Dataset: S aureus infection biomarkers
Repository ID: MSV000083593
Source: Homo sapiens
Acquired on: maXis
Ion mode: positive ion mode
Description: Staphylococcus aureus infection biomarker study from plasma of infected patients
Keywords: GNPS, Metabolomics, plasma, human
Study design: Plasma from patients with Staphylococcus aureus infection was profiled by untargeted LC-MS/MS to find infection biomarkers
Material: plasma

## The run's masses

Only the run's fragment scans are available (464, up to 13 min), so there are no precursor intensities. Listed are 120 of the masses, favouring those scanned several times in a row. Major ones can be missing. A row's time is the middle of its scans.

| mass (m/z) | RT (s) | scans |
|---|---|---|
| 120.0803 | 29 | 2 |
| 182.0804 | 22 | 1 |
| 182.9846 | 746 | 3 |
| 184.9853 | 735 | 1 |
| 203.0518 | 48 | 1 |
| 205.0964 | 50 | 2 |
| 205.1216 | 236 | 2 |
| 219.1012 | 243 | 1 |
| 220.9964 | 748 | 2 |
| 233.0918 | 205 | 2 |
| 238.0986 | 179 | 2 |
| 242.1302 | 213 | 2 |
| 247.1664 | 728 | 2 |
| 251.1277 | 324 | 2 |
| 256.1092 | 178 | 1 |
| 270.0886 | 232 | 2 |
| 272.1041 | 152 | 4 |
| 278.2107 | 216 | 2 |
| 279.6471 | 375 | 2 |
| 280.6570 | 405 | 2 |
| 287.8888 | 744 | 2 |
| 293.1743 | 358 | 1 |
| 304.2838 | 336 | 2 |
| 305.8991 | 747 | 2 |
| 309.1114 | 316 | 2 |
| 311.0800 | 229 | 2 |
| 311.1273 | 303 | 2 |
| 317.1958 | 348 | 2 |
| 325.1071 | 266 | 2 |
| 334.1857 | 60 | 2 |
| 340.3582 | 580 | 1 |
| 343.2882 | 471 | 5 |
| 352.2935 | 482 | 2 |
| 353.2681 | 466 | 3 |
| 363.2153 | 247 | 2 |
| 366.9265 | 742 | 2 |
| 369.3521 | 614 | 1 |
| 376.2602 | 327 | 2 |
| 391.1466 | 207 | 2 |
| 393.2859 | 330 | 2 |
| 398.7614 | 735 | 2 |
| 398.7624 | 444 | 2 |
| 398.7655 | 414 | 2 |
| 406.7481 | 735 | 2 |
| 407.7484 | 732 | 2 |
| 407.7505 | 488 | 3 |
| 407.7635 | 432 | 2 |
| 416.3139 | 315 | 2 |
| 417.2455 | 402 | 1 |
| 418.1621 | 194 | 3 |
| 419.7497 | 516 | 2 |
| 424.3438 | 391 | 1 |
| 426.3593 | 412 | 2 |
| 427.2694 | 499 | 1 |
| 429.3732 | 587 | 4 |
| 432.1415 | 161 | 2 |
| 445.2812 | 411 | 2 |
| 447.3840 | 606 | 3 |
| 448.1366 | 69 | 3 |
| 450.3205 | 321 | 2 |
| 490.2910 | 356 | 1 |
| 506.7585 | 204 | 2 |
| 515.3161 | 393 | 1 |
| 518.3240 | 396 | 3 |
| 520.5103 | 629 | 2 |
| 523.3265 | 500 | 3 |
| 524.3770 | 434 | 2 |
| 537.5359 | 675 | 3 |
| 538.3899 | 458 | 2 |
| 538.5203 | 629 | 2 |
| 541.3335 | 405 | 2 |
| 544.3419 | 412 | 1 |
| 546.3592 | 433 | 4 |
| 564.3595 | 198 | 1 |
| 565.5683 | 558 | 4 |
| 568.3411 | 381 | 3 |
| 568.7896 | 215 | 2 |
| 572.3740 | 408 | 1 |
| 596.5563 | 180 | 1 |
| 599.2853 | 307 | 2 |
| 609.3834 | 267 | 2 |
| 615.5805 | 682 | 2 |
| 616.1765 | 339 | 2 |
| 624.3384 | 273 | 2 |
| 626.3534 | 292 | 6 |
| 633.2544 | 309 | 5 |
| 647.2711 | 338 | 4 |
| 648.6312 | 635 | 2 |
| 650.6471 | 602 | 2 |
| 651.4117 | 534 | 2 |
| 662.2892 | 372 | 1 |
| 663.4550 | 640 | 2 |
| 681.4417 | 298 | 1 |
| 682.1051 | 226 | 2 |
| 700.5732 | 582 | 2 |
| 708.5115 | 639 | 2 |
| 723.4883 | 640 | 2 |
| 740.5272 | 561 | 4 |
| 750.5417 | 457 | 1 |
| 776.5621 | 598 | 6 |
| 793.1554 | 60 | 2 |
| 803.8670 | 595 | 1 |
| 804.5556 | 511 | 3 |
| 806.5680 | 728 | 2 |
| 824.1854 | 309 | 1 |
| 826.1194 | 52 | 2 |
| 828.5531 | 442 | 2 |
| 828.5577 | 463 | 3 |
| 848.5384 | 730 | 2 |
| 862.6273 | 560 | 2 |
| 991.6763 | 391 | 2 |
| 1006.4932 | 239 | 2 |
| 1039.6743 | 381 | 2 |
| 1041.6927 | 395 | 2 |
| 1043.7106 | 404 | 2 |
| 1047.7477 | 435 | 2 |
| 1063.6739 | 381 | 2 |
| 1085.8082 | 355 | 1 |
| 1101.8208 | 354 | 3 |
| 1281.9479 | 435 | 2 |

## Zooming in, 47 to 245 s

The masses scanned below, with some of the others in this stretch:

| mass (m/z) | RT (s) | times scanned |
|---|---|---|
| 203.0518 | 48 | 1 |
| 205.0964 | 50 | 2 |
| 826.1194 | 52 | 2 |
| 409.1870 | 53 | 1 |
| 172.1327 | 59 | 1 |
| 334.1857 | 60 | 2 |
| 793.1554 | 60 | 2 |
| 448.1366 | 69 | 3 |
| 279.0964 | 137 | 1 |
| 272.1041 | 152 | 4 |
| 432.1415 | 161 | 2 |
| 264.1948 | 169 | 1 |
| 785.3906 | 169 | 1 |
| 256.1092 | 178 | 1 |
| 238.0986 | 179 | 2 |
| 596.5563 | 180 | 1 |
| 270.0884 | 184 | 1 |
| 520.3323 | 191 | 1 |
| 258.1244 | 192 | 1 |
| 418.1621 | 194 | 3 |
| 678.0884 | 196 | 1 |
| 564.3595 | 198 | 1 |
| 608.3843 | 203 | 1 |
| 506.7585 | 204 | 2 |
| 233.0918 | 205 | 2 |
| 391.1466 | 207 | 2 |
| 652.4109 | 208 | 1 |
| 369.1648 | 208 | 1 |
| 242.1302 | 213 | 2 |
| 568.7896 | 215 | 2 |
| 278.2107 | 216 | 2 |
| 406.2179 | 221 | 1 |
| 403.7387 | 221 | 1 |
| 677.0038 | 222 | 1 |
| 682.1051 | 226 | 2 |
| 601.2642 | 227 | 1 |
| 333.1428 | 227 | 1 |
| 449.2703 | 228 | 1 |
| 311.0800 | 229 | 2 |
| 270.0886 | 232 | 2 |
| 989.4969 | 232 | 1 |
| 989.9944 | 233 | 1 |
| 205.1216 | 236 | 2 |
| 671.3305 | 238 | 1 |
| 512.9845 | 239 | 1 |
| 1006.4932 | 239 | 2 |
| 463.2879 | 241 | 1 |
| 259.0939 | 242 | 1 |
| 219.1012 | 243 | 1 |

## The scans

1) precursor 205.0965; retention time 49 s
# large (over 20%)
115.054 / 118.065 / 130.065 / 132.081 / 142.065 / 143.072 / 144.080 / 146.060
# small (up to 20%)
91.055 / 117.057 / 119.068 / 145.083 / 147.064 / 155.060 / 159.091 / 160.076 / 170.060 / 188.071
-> Putatively Tryptophan (C11H12N2O2, [M+H]+): C(c1c[nH]c2ccccc12)C(N)C(=O)O Regioisomers cannot be ruled out by MS2. (Organoheterocyclic compounds / Indoles and derivatives).
Fragment ions:
  91.055 C7H7+
  115.054 C9H7+
  118.065 C8H8N+
  130.065 C9H8N+ indolylmethyl (quinolinium)
  132.081 C9H10N+
  142.065 C10H8N+
  144.080 C10H10N+
  146.060 C9H8NO+
  159.091 C10H11N2+ tryptophan immonium
  170.060 C11H8NO+
  188.071 C11H10NO2+

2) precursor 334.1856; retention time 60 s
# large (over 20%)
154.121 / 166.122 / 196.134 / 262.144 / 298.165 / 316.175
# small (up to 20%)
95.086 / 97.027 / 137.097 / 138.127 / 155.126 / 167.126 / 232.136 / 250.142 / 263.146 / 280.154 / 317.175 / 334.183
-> Ion C15H28NO7+, likely [M+H]+ of C15H27NO7; structure open.
Fragment ions:
  95.086 C7H11+
  97.027 C5H5O2+
  137.097 C9H13O+
  138.127 C9H16N+
  154.121 C9H16NO+
  166.122 C10H16NO+
  196.134 C11H18NO2+
  250.142 C14H20NO3+
  262.144 C15H20NO3+
  280.154 C15H22NO4+
  298.165 C15H24NO5+
  316.175 C15H26NO6+
  334.183 C15H28NO7+ precursor

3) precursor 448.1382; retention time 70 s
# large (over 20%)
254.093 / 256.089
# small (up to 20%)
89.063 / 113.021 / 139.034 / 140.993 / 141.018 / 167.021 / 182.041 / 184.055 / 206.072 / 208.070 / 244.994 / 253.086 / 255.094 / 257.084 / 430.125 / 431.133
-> Ion formula probably C19H27ClNO9+.
Fragment ions:
  140.993 C3H6ClO4+
  141.018 C6H5O4+
  206.072 C12H13ClN+
  253.086 C16H13O3+
  254.093 C13H17ClNO2+
  256.089 C16H15ClN+
  257.084 C8H17O9+
  430.125 C19H25ClNO8+

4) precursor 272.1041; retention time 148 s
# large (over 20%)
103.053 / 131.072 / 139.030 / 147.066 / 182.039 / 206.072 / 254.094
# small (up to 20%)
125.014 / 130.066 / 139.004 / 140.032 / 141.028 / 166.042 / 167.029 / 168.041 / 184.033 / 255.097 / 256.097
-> Ion C13H19ClNO3+, likely [M+H]+ of C13H18ClNO3; structure open.
Structure candidates for C13H18ClNO3 [M+H]+, most likely first:
  2-(3-chlorophenyl)-4-hydroxy-3,5,5-trimethylmorpholin-2-ol, CC1N(O)C(C)(C)COC1(O)c1cccc(Cl)c1, p=0.13
  CC(NC(C)(CO)CO)C(=O)c1cccc(Cl)c1 (in silico), p=0.04
  not listed, p=0.83
Fragment ions:
  103.053 C8H7+
  125.014 C7H6Cl+
  130.066 C9H8N+
  139.030 C8H8Cl+
  166.042 C9H9ClN+
  168.041 C5H11ClNO3+
  206.072 C12H13ClN+
  254.094 C13H17ClNO2+

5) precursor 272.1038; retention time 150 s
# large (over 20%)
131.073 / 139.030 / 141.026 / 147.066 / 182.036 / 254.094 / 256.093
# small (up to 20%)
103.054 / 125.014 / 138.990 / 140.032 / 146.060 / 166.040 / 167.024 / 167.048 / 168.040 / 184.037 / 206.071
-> Ion C13H19ClNO3+, likely [M+H]+ of C13H18ClNO3; structure open.
Structure candidates for C13H18ClNO3 [M+H]+, most likely first:
  2-(3-chlorophenyl)-4-hydroxy-3,5,5-trimethylmorpholin-2-ol, CC1N(O)C(C)(C)COC1(O)c1cccc(Cl)c1, p=0.13
  CC(NC(C)(CO)CO)C(=O)c1cccc(Cl)c1 (in silico), p=0.04
  not listed, p=0.83
Fragment ions:
  103.054 C8H7+
  125.014 C7H6Cl+
  139.030 C8H8Cl+
  146.060 C9H8NO+
  167.024 C9H8ClO+
  167.048 C6H12ClO3+
  182.036 C9H9ClNO+
  254.094 C13H17ClNO2+

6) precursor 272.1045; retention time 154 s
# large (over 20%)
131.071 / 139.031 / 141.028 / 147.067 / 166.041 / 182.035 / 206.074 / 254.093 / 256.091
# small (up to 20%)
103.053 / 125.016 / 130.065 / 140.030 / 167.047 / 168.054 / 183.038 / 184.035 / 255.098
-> Ion C13H19ClNO3+, likely [M+H]+ of C13H18ClNO3; structure open.
Structure candidates for C13H18ClNO3 [M+H]+, most likely first:
  2-(3-chlorophenyl)-4-hydroxy-3,5,5-trimethylmorpholin-2-ol, CC1N(O)C(C)(C)COC1(O)c1cccc(Cl)c1, p=0.13
  CC(NC(C)(CO)CO)C(=O)c1cccc(Cl)c1 (in silico), p=0.04
  not listed, p=0.83
Fragment ions:
  103.053 C8H7+
  125.016 C7H6Cl+
  130.065 C9H8N+
  131.071 C6H11O3+
  139.031 C8H8Cl+
  166.041 C9H9ClN+
  167.047 C6H12ClO3+
  182.035 C9H9ClNO+
  206.074 C12H13ClN+
  254.093 C13H17ClNO2+

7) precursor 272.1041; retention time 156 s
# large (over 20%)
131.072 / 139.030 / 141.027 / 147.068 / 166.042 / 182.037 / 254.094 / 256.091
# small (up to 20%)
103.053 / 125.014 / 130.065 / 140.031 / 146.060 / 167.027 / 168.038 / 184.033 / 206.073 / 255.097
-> Ion C13H19ClNO3+, likely [M+H]+ of C13H18ClNO3; structure open.
Structure candidates for C13H18ClNO3 [M+H]+, most likely first:
  2-(3-chlorophenyl)-4-hydroxy-3,5,5-trimethylmorpholin-2-ol, CC1N(O)C(C)(C)COC1(O)c1cccc(Cl)c1, p=0.13
  CC(NC(C)(CO)CO)C(=O)c1cccc(Cl)c1 (in silico), p=0.04
  not listed, p=0.83
Fragment ions:
  103.053 C8H7+
  125.014 C7H6Cl+
  130.065 C9H8N+
  131.072 C6H11O3+
  139.030 C8H8Cl+
  146.060 C9H8NO+
  166.042 C9H9ClN+
  167.027 C9H8ClO+
  182.037 C9H9ClNO+
  206.073 C12H13ClN+
  254.094 C13H17ClNO2+

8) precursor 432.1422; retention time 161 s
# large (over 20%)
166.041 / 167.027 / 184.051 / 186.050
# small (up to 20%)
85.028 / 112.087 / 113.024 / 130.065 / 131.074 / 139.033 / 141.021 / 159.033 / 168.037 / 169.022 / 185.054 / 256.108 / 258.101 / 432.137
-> Ion C19H27ClNO8+, likely [M+H]+ of C19H26ClNO8; structure open. Likely class: Organooxygen compounds.
Structure candidates for C19H26ClNO8 [M+H]+, most likely first:
  CC(NC(C)(C)COC1OC(C(=O)O)C(O)C(O)C1O)C(=O)c1cccc(Cl)c1 (in silico), p=0.16
  CC1NC(C)(C)COC1(OC1OC(C(=O)O)C(O)C(O)C1O)c1cccc(Cl)c1, p=0.16
  not listed, p=0.68
Fragment ions:
  85.028 C4H5O2+
  113.024 C5H5O3+
  130.065 C9H8N+
  139.033 C8H8Cl+
  166.041 C9H9ClN+
  167.027 C9H8ClO+
  184.051 C9H11ClNO+
  256.108 C13H19ClNO2+
  432.137 C19H27ClNO8+ precursor

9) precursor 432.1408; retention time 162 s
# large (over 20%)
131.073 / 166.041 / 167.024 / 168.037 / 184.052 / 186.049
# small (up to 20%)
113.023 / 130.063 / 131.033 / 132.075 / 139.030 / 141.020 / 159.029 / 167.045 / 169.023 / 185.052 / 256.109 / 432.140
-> Ion C19H27ClNO8+, likely [M+H]+ of C19H26ClNO8; structure open. Likely class: Organooxygen compounds.
Structure candidates for C19H26ClNO8 [M+H]+, most likely first:
  CC(NC(C)(C)COC1OC(C(=O)O)C(O)C(O)C1O)C(=O)c1cccc(Cl)c1 (in silico), p=0.16
  CC1NC(C)(C)COC1(OC1OC(C(=O)O)C(O)C(O)C1O)c1cccc(Cl)c1, p=0.16
  not listed, p=0.68
Fragment ions:
  113.023 C5H5O3+
  130.063 C9H8N+
  131.033 C5H7O4+
  139.030 C8H8Cl+
  159.029 C6H7O5+
  166.041 C9H9ClN+
  167.024 C9H8ClO+
  184.052 C9H11ClNO+
  256.109 C13H19ClNO2+
  432.140 C19H27ClNO8+ precursor

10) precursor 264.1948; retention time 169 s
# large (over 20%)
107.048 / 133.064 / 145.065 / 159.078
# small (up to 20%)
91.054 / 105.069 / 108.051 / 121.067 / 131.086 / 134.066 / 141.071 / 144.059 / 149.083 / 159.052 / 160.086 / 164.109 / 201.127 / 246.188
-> [M+H]+ of C16H25NO2, probably Desvenlafaxine, CN(C)CC(c1ccc(O)cc1)C1(O)CCCCC1. Likely class: Organooxygen compounds.
Structure candidates for C16H25NO2 [M+H]+, most likely first:
  Desvenlafaxine, CN(C)CC(c1ccc(O)cc1)C1(O)CCCCC1, p=0.85
  not listed, p=0.15
Fragment ions:
  105.069 C8H9+
  107.048 C7H7O+
  131.086 C10H11+
  133.064 C9H9O+
  141.071 C11H9+
  145.065 C10H9O+
  201.127 C14H17O+
  246.188 C16H24NO+

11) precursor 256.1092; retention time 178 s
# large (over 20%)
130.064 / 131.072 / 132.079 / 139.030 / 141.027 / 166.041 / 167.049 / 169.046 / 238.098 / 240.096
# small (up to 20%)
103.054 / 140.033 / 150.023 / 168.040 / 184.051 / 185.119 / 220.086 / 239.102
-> Tentative: Radafaxine (C13H18ClNO2, [M+H]+), CC1NC(C)(C)COC1(O)c1cccc(Cl)c1, or a close isomer. Class: Organoheterocyclic compounds / Oxazinanes.
Fragment ions:
  103.054 C8H7+
  130.064 C9H8N+
  132.079 C9H10N+
  139.030 C8H8Cl+
  166.041 C9H9ClN+
  184.051 C9H11ClNO+
  220.086 C13H15ClN+
  238.098 C13H17ClNO+

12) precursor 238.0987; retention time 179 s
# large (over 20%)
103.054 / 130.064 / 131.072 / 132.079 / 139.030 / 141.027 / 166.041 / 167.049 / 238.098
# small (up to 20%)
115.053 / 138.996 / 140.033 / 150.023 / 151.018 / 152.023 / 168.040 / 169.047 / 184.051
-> Appears at about the same time as scan 11, and together they fit one molecule, C13H18ClNO2, as [M+H]+ there and [M+H-H2O]+ here. That would make the ion C13H17ClNO+.
Fragment ions:
  103.054 C8H7+
  115.053 C9H7+
  130.064 C9H8N+
  132.079 C9H10N+
  138.996 C7H4ClO+
  139.030 C8H8Cl+
  166.041 C9H9ClN+
  184.051 C9H11ClNO+
  238.098 C13H17ClNO+ precursor

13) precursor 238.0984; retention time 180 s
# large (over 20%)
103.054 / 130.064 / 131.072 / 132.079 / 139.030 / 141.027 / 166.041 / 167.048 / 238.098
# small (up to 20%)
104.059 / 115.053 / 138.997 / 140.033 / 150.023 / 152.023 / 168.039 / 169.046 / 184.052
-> Elutes with scan 11, and together they fit one molecule, C13H18ClNO2, as [M+H]+ there and [M+H-H2O]+ here. The ion is then C13H17ClNO+.
Fragment ions:
  103.054 C8H7+
  115.053 C9H7+
  130.064 C9H8N+
  132.079 C9H10N+
  139.030 C8H8Cl+
  166.041 C9H9ClN+
  184.052 C9H11ClNO+
  238.098 C13H17ClNO+ precursor

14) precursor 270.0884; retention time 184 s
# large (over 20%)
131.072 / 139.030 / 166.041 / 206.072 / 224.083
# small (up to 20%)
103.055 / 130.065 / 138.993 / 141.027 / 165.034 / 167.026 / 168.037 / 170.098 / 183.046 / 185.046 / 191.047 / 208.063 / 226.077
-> Ion C13H17ClNO3+, likely [M+H]+ of C13H16ClNO3; structure open.
Structure candidates for C13H16ClNO3 [M+H]+, most likely first:
  2-[[1-(4-chlorophenyl)-1-oxopropan-2-yl]amino]butanoic acid, CCC(NC(C)C(=O)c1ccc(Cl)cc1)C(=O)O, p=0.09
  CC(NC(C)(C)C(=O)O)C(=O)c1ccc(Cl)cc1 (in silico), p=0.05
  CC(NC(C)(C)C(=O)O)C(=O)c1cccc(Cl)c1 (in silico), p=0.05
  not listed, p=0.81
Fragment ions:
  103.055 C8H7+
  130.065 C9H8N+
  131.072 C6H11O3+
  138.993 C7H4ClO+
  139.030 C8H8Cl+
  166.041 C9H9ClN+
  167.026 C9H8ClO+
  170.098 C12H12N+
  191.047 C8H12ClO3+
  206.072 C12H13ClN+
  224.083 C12H15ClNO+

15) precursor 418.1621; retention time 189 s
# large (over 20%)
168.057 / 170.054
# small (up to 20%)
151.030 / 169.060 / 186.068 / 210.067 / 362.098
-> [M+H]+ of C19H28ClNO7; probably CC(NC(C)(C)C)C(OC1OC(C(=O)O)C(O)C(O)C1O)c1cccc(Cl)c1 or a near isomer. Likely class: Organooxygen compounds.
Fragment ions:
  151.030 C9H8Cl+
  168.057 C9H11ClN+
  186.068 C9H13ClNO+
  210.067 C11H13ClNO+

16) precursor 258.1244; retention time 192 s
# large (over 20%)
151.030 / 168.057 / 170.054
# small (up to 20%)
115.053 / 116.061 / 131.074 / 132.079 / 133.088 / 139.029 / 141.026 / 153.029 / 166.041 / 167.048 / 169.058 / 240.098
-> Ion C13H21ClNO2+, likely [M+H]+ of C13H20ClNO2; structure open. Likely class: Benzene and substituted derivatives.
Structure candidates for C13H20ClNO2 [M+H]+, most likely first:
  CC(NC(C)(C)CO)C(O)c1cccc(Cl)c1, p=0.39
  not listed, p=0.61
Fragment ions:
  115.053 C9H7+
  139.029 C8H8Cl+
  168.057 C9H11ClN+

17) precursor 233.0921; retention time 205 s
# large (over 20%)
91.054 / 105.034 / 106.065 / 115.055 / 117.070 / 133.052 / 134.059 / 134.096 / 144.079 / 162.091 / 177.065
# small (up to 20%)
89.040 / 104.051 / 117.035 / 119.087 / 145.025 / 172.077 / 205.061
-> Formula C12H12N2O3, ion [M+H]+. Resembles Phenobarbital (CCC1(c2ccccc2)C(=O)NC(=O)NC1=O) but not peak for peak; possibly an isomer. Class: Organoheterocyclic compounds > Diazines.
Fragment ions:
  89.040 C7H5+
  91.054 C7H7+
  104.051 C7H6N+
  105.034 C7H5O+
  106.065 C7H8N+
  115.055 C9H7+
  117.035 C8H5O+
  117.070 C9H9+
  134.059 C8H8NO+
  134.096 C9H12N+
  144.079 C10H10N+
  162.091 C10H12NO+
  172.077 C11H10NO+
  177.065 C9H9N2O2+
  205.061 C10H9N2O3+

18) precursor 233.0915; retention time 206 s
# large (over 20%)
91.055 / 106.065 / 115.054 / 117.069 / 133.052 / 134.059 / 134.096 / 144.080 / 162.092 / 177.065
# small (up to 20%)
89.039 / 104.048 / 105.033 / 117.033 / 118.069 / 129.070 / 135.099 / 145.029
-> Formula C12H12N2O3, ion [M+H]+. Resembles Phenobarbital (CCC1(c2ccccc2)C(=O)NC(=O)NC1=O) but not peak for peak; possibly an isomer. Compound class: Diazines.
Fragment ions:
  89.039 C7H5+
  91.055 C7H7+
  104.048 C7H6N+
  105.033 C7H5O+
  106.065 C7H8N+
  115.054 C9H7+
  117.033 C8H5O+
  117.069 C9H9+
  129.070 C10H9+
  134.059 C8H8NO+
  134.096 C9H12N+
  144.080 C10H10N+
  145.029 C9H5O2+
  162.092 C10H12NO+
  177.065 C9H9N2O2+

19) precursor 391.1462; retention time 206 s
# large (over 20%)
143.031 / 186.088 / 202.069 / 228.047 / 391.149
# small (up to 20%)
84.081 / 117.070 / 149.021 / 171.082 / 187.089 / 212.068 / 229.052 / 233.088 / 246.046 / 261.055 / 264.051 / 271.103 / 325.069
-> [M+Na]+ of C17H24N2O7, probably CCC(C(=O)NC(=O)NC1OC(CO)C(O)C(O)C1O)c1ccccc1. Likely class: Benzene and substituted derivatives. Another ion of the same compound would help confirm this.
Fragment ions:
  186.088 C10H13NNaO+
  228.047 C7H11NNaO6+
  233.088 C10H14N2NaO3+
  264.051 C12H10NO6+
  391.149 C17H24N2NaO7+ precursor

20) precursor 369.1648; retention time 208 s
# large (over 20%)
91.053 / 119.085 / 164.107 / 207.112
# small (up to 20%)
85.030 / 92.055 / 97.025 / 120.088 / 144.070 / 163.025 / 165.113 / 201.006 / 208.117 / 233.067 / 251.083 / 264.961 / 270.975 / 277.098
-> Appears at about the same time as scan 19, and together they fit one molecule, C17H24N2O7, as [M+Na]+ there and [M+H]+ here. [M+H]+ of C17H24N2O7, probably CCC(C(=O)NC(=O)NC1OC(CO)C(O)C(O)C1O)c1ccccc1. Likely class: Benzene and substituted derivatives.
Structure candidates for C17H24N2O7 [M+H]+, most likely first:
  CCC(C(=O)NC(=O)NC1OC(CO)C(O)C(O)C1O)c1ccccc1, p=0.75
  not listed, p=0.25
Fragment ions:
  85.030 C4H5O2+
  91.053 C7H7+ benzyl/tropylium
  119.085 C9H11+
  163.025 C5H7O6+
  164.107 C10H14NO+
  207.112 C11H15N2O2+
  233.067 C9H13O7+
  251.083 C15H11N2O2+

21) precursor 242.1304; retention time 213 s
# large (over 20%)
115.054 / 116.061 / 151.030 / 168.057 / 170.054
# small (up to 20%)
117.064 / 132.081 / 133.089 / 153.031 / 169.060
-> threo-Dihydrobupropion, CC(NC(C)(C)C)C(O)c1cccc(Cl)c1; C13H20ClNO, [M+H]+. No standard was run. Likely class: Benzene and substituted derivatives.
Structure candidates for C13H20ClNO [M+H]+, most likely first:
  threo-Dihydrobupropion, CC(NC(C)(C)C)C(O)c1cccc(Cl)c1, p=0.96
  not listed, p=0.04
Fragment ions:
  115.054 C9H7+
  132.081 C9H10N+
  168.057 C9H11ClN+

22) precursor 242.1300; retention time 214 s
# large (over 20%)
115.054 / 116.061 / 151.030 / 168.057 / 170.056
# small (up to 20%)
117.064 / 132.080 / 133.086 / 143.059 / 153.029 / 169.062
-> threo-Dihydrobupropion, CC(NC(C)(C)C)C(O)c1cccc(Cl)c1; C13H20ClNO, [M+H]+. No standard was run. Likely class: Benzene and substituted derivatives.
Structure candidates for C13H20ClNO [M+H]+, most likely first:
  threo-Dihydrobupropion, CC(NC(C)(C)C)C(O)c1cccc(Cl)c1, p=0.96
  not listed, p=0.04
Fragment ions:
  115.054 C9H7+
  132.080 C9H10N+
  168.057 C9H11ClN+

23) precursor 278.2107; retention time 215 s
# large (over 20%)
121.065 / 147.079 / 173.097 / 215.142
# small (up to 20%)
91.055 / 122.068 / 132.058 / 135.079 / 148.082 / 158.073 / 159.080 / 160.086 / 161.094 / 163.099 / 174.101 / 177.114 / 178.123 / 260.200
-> Neutral formula C17H27NO2 ([M+H]+); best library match Venlafaxine, SMILES COc1ccc(C(CN(C)C)C2(O)CCCCC2)cc1. Isomers are not excluded. Belongs to Benzenoids / Phenol ethers.
Fragment ions:
  121.065 C8H9O+
  135.079 C9H11O+
  147.079 C10H11O+
  161.094 C11H13O+
  178.123 C11H16NO+
  215.142 C15H19O+
  260.200 C17H26NO+

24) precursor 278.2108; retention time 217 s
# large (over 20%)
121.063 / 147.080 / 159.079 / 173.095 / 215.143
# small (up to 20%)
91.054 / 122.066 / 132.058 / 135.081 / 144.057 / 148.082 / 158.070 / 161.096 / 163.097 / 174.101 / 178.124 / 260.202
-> [M+H]+ of Venlafaxine (C17H27NO2); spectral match. CN(C)CC(c1ccc(OC)cc1)C1(O)CCCCC1. Class: Benzenoids / Phenol ethers.
Fragment ions:
  121.063 C8H9O+
  135.081 C9H11O+
  147.080 C10H11O+
  161.096 C11H13O+
  178.124 C11H16NO+
  215.143 C15H19O+
  260.202 C17H26NO+

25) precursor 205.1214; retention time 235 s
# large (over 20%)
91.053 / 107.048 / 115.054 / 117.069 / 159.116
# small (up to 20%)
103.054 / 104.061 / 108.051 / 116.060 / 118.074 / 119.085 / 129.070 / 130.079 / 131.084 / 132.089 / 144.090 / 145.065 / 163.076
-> 2-Hydroxyibuprofen, CC(C(=O)O)c1ccc(CC(C)(C)O)cc1; C13H18O3, [M+H-H2O]+. No standard was run. Likely class: Phenylpropanoic acids.
Structure candidates for C13H18O3 [M+H-H2O]+, most likely first:
  2-Hydroxyibuprofen, CC(C(=O)O)c1ccc(CC(C)(C)O)cc1, p=0.90
  not listed, p=0.10
Fragment ions:
  91.053 C7H7+ benzyl/tropylium
  107.048 C7H7O+
  115.054 C9H7+
  117.069 C9H9+
  119.085 C9H11+
  129.070 C10H9+
  131.084 C10H11+
  145.065 C10H9O+
  159.116 C12H15+
  163.076 C10H11O2+

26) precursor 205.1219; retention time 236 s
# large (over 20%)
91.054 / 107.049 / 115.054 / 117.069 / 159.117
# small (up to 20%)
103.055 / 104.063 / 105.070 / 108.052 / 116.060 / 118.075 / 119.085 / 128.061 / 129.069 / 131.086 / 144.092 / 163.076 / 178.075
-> 2-Hydroxyibuprofen, CC(C(=O)O)c1ccc(CC(C)(C)O)cc1; C13H18O3, [M+H-H2O]+. No standard was run. Likely class: Phenylpropanoic acids.
Structure candidates for C13H18O3 [M+H-H2O]+, most likely first:
  2-Hydroxyibuprofen, CC(C(=O)O)c1ccc(CC(C)(C)O)cc1, p=0.90
  not listed, p=0.10
Fragment ions:
  91.054 C7H7+ benzyl/tropylium
  103.055 C8H7+
  105.070 C8H9+
  107.049 C7H7O+
  115.054 C9H7+
  117.069 C9H9+
  119.085 C9H11+
  129.069 C10H9+
  131.086 C10H11+
  159.117 C12H15+
  163.076 C10H11O2+

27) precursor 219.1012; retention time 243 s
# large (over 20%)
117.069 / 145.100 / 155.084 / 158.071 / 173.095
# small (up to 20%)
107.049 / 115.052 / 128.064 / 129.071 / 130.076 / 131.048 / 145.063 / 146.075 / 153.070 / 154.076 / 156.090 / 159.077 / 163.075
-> Ion formula C13H15O3+; adduct and structure open.
Fragment ions:
  107.049 C7H7O+
  115.052 C9H7+
  117.069 C9H9+
  129.071 C10H9+
  131.048 C9H7O+
  145.063 C10H9O+
  145.100 C11H13+
  153.070 C12H9+
  155.084 C12H11+
  163.075 C10H11O2+
  173.095 C12H13O+

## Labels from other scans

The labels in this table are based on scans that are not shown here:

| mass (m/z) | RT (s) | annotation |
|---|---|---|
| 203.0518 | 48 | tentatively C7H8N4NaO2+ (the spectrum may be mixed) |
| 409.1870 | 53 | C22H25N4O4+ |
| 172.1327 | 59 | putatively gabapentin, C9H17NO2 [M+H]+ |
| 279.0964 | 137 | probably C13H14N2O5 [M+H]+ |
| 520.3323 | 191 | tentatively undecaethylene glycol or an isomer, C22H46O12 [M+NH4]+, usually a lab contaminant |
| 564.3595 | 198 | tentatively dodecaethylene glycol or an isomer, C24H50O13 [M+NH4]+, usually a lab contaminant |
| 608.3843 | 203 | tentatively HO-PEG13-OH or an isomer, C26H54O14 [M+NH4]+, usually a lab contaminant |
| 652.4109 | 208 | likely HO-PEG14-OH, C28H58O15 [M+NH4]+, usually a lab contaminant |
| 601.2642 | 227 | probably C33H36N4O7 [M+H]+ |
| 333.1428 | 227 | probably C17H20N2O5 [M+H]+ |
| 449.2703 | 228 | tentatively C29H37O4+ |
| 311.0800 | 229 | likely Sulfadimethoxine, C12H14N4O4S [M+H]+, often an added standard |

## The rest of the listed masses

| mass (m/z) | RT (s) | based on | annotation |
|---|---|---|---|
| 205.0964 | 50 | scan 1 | putatively Tryptophan, C11H12N2O2 [M+H]+ |
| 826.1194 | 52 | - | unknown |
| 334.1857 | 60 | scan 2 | probably C15H27NO7 [M+H]+ |
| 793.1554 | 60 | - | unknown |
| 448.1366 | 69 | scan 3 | tentatively C19H27ClNO9+ |
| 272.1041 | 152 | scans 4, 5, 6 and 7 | probably C13H18ClNO3 [M+H]+ |
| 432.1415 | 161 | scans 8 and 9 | probably C19H26ClNO8 [M+H]+ |
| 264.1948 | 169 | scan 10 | likely Desvenlafaxine, C16H25NO2 [M+H]+ |
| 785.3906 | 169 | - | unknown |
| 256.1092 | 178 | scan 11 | tentatively Radafaxine or an isomer, C13H18ClNO2 [M+H]+ |
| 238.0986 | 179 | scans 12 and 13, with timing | probably [M+H-H2O]+ of the molecule that gives 256.1092 (tentatively Radafaxine or an isomer) |
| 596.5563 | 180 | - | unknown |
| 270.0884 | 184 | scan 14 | probably C13H16ClNO3 [M+H]+ |
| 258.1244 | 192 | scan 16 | probably C13H20ClNO2 [M+H]+ |
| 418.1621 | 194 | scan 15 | likely CC(NC(C)(C)C)C(OC1OC(C(=O)O)C(O)C(O)C1O)c1cccc(Cl)c1 or an isomer, C19H28ClNO7 [M+H]+ |
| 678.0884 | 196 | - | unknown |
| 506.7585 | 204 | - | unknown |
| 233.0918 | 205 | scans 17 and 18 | tentatively Phenobarbital or an isomer, C12H12N2O3 [M+H]+ |
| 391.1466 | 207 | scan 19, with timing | probably [M+Na]+ of the molecule that gives 369.1648 (likely CCC(C(=O)NC(=O)NC1OC(CO)C(O)C(O)C1O)c1ccccc1) |
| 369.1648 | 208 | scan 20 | likely CCC(C(=O)NC(=O)NC1OC(CO)C(O)C(O)C1O)c1ccccc1, C17H24N2O7 [M+H]+ |
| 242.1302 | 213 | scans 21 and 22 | threo-Dihydrobupropion, C13H20ClNO [M+H]+ |
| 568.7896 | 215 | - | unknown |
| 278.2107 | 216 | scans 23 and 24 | putatively Venlafaxine, C17H27NO2 [M+H]+ |
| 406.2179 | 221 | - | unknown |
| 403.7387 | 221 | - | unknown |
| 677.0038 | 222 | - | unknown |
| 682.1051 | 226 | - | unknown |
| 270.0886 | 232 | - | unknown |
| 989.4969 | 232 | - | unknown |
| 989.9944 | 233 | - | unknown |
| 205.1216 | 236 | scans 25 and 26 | 2-Hydroxyibuprofen, C13H18O3 [M+H-H2O]+ |
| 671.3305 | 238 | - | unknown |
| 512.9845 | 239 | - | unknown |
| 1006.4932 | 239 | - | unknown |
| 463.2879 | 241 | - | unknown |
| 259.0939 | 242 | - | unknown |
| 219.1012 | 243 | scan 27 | C13H15O3+ |

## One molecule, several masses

- At 178 s, 2 masses probably come from one molecule, tentatively Radafaxine or an isomer (C13H18ClNO2): 256.1092 [M+H]+ and 238.0986 [M+H-H2O]+.
- At 208 s, 2 masses probably come from one molecule, likely CCC(C(=O)NC(=O)NC1OC(CO)C(O)C(O)C1O)c1ccccc1 (C17H24N2O7): 369.1648 [M+H]+ and 391.1466 [M+Na]+.